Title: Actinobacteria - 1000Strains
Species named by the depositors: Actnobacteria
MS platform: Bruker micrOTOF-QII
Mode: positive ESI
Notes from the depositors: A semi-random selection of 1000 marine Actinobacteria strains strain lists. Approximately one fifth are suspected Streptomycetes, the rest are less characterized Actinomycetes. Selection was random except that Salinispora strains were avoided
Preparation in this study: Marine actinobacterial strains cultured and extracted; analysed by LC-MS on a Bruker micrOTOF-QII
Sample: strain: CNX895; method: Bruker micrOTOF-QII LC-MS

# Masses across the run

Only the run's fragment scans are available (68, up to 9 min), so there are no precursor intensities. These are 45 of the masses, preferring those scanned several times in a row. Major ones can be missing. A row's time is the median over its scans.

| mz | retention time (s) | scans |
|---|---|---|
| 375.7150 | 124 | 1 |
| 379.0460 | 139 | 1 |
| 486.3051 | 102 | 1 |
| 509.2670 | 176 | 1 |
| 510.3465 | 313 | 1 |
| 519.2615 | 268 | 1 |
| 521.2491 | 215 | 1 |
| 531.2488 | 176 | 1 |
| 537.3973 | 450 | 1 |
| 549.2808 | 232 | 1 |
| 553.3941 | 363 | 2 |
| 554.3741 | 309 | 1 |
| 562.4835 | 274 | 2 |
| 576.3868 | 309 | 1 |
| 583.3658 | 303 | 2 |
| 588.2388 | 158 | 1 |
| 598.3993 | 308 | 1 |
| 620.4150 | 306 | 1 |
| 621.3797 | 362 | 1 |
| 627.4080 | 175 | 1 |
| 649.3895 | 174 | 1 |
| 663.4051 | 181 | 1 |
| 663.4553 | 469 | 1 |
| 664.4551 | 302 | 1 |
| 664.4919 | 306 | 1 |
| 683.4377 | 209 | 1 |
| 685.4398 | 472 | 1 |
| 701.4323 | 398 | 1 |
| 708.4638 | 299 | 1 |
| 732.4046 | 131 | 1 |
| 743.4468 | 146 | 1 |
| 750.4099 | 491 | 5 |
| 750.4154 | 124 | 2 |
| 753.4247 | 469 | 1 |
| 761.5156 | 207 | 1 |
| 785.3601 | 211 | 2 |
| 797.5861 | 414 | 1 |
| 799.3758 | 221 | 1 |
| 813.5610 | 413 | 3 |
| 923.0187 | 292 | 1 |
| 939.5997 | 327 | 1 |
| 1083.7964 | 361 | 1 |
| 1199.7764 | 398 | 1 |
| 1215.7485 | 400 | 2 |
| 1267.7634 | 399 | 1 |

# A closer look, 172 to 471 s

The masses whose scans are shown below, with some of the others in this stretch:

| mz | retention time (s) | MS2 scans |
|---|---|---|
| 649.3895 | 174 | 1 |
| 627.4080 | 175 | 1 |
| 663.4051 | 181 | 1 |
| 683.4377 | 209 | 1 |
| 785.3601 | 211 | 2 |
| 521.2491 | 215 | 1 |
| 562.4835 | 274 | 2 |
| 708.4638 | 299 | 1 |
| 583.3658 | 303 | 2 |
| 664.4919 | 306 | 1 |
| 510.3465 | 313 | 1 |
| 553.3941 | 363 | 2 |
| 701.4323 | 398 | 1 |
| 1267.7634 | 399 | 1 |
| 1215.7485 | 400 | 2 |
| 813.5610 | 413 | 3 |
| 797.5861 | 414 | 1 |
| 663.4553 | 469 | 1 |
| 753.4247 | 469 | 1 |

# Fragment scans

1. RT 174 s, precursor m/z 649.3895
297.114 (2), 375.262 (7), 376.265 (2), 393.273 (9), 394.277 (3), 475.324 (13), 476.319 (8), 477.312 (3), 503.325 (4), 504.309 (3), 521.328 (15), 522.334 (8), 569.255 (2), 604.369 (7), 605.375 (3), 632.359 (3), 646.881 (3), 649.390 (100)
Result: C30H54N6NaO8+; most likely C30H54N6O8 as [M+Na]+. No structure assigned. Estimated probability 0.87. Class: Polypeptides. Another ion of the same compound would help confirm this.
Peak formulas, by exact mass: 604.369 C29H51N5NaO7+; 632.359 C30H51N5NaO8+; 649.390 C30H54N6NaO8+ precursor

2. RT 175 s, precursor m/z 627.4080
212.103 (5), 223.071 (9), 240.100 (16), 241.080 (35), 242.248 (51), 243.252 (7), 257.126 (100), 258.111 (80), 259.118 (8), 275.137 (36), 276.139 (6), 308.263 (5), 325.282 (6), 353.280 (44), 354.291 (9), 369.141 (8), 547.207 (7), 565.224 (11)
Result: Elutes with scan 1, and the two masses fit one molecule, C30H54N6O8, as [M+Na]+ there and [M+H]+ here. The ion is then C30H55N6O8+.
Peak formulas, by exact mass: 212.103 C9H14N3O3+; 242.248 C15H32NO+; 258.111 C15H16NO3+; 308.263 C13H34N5O3+; 325.282 C19H37N2O2+; 353.280 C20H37N2O3+; 354.291 C23H36N3+; 369.141 C15H21N4O7+

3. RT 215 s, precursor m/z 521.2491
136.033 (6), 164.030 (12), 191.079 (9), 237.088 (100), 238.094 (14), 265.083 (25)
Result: [M+H]+ of C26H36N2O9; best candidate, uncertain: Antimycin A3, CCCCC1C(=O)OC(C)C(NC(=O)c2cccc(NC=O)c2O)C(=O)OC(C)C1OC(=O)CC(C)C. Estimated probability 0.67. Class: Benzene and substituted derivatives.
Candidates for C26H36N2O9 [M+H]+, with the chance of each: Antimycin A3, CCCCC1C(=O)OC(C)C(NC(=O)c2cccc(NC=O)c2O)C(=O)OC(C)C1OC(=O)CC(C)C (0.67); Antimycin A3a 2'R-epimer, CCCCC1C(=O)OC(C)C(NC(=O)c2cccc(NC=O)c2O)C(=O)OC(C)C1OC(=O)C(C)CC (0.07); not listed (0.26)
Peak formulas, by exact mass: 237.088 C11H13N2O4+; 265.083 C12H13N2O5+

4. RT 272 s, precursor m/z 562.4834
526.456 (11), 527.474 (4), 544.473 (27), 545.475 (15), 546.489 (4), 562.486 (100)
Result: Ion formula probably C35H64NO4+. Estimated probability 0.73.
Candidates for C35H63NO4 [M+H]+, with the chance of each: 35-aminobacteriohopane-31,32,33,34-tetrol, CC(CC(O)C(O)C(O)C(O)CN)C1CCC2(C)C1CCC1(C)C2CCC2C3(C)CCCC(C)(C)C3CCC21C (0.09); CC(CCC(O)C(O)C(O)CN)C1CCC2(C)C1CCC1(C)C2CCC2C3(C)CCCC(C)(C)C3C(O)CC21C (in silico) (0.08); not listed (0.83)
Peak formulas, by exact mass: 544.473 C35H62NO3+; 562.486 C35H64NO4+ precursor

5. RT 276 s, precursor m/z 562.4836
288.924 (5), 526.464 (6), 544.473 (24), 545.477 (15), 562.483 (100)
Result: C35H64NO4+; most likely C35H63NO4 as [M+H]+. No structure assigned. Estimated probability 0.71.
Candidates for C35H63NO4 [M+H]+, with the chance of each: 35-aminobacteriohopane-31,32,33,34-tetrol, CC(CC(O)C(O)C(O)C(O)CN)C1CCC2(C)C1CCC1(C)C2CCC2C3(C)CCCC(C)(C)C3CCC21C (0.09); CC(CCC(O)C(O)C(O)CN)C1CCC2(C)C1CCC1(C)C2CCC2C3(C)CCCC(C)(C)C3C(O)CC21C (in silico) (0.08); not listed (0.83)
Peak formulas, by exact mass: 526.464 C35H60NO2+; 544.473 C35H62NO3+; 562.483 C35H64NO4+ precursor

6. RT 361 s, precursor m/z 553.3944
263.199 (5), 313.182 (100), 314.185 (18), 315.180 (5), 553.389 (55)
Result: Ion formula probably C30H58NaO5S+. A better scan would help confirm this. Estimated probability 0.68.
Candidates for C30H58O5S [M+Na]+, with the chance of each: Didodecyl 3,3'-sulphinylbispropionate, CCCCCCCCCCCCOC(=O)CC[S+]([O-])CCC(=O)OCCCCCCCCCCCC (0.24); not listed (0.76)

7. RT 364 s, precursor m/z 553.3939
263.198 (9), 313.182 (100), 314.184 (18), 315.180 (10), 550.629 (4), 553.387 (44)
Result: C30H58NaO5S+; most likely C30H58O5S as [M+Na]+. No structure assigned. Estimated probability 0.71.
Candidates for C30H58O5S [M+Na]+, with the chance of each: Didodecyl 3,3'-sulphinylbispropionate, CCCCCCCCCCCCOC(=O)CC[S+]([O-])CCC(=O)OCCCCCCCCCCCC (0.37); not listed (0.63)

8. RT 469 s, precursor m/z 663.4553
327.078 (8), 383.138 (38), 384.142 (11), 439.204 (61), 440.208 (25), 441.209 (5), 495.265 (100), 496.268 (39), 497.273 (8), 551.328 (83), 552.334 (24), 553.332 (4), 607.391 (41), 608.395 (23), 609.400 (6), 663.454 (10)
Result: Likely Tris(2,4-di-tert-butylphenyl)phosphate, CC(C)(C)c1ccc(OP(=O)(Oc2ccc(C(C)(C)C)cc2C(C)(C)C)Oc2ccc(C(C)(C)C)cc2C(C)(C)C)c(C(C)(C)C)c1 (C42H63O4P, [M+H]+). Estimated probability 0.84.
Candidates for C42H63O4P [M+H]+, with the chance of each: Tris(2,4-di-tert-butylphenyl)phosphate, CC(C)(C)c1ccc(OP(=O)(Oc2ccc(C(C)(C)C)cc2C(C)(C)C)Oc2ccc(C(C)(C)C)cc2C(C)(C)C)c(C(C)(C)C)c1 (0.84); not listed (0.16)
Peak formulas, by exact mass: 383.138 C22H24O4P+; 439.204 C26H32O4P+; 495.265 C30H40O4P+; 551.328 C34H48O4P+; 607.391 C38H56O4P+; 663.454 C42H64O4P+ precursor

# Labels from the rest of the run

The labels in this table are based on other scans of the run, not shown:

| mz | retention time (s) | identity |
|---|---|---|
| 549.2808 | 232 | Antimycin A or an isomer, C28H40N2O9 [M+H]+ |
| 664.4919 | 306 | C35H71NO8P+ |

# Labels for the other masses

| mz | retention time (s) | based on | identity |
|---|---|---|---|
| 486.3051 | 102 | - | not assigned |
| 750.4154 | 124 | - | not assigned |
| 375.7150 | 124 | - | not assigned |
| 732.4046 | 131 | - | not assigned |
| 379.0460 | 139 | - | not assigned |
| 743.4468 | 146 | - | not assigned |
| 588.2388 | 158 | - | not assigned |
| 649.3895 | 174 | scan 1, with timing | probably [M+Na]+ of the molecule that gives 627.4080 (C30H54N6O8) |
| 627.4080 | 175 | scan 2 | probably C30H54N6O8 [M+H]+ |
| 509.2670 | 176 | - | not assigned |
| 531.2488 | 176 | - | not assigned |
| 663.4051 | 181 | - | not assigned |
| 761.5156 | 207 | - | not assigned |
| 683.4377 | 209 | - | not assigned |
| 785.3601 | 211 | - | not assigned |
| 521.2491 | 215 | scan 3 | tentatively Antimycin A3, C26H36N2O9 [M+H]+ |
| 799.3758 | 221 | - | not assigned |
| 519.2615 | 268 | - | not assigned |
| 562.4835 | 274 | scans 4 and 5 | probably C35H63NO4 [M+H]+ |
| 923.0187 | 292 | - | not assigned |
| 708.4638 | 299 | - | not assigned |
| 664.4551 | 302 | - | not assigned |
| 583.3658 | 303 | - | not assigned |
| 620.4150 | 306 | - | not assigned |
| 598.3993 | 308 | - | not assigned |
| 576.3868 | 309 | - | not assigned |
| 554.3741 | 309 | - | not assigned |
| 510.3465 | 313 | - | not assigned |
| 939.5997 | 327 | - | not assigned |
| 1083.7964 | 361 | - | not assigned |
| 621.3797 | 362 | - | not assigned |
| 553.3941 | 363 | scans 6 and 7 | probably C30H58O5S [M+Na]+ |
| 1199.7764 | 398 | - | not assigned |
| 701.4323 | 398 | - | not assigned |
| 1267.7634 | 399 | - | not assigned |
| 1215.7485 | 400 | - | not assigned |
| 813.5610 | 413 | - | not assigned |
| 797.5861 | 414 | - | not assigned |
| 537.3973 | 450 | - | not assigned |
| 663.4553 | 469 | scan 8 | likely Tris(2,4-di-tert-butylphenyl)phosphate, C42H63O4P [M+H]+, usually a lab contaminant |
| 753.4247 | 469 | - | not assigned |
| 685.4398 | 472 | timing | probably [M+Na]+ of the molecule that gives 663.4553 (likely Tris(2,4-di-tert-butylphenyl)phosphate), usually a lab contaminant |
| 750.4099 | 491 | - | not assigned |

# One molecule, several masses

- At 175 s, 2 masses probably come from one molecule, C30H54N6O8: 627.4080 [M+H]+ and 649.3895 [M+Na]+.
- At 469 s, 2 masses probably come from one molecule, likely Tris(2,4-di-tert-butylphenyl)phosphate (C42H63O4P), usually a lab contaminant: 663.4553 [M+H]+ and 685.4398 [M+Na]+.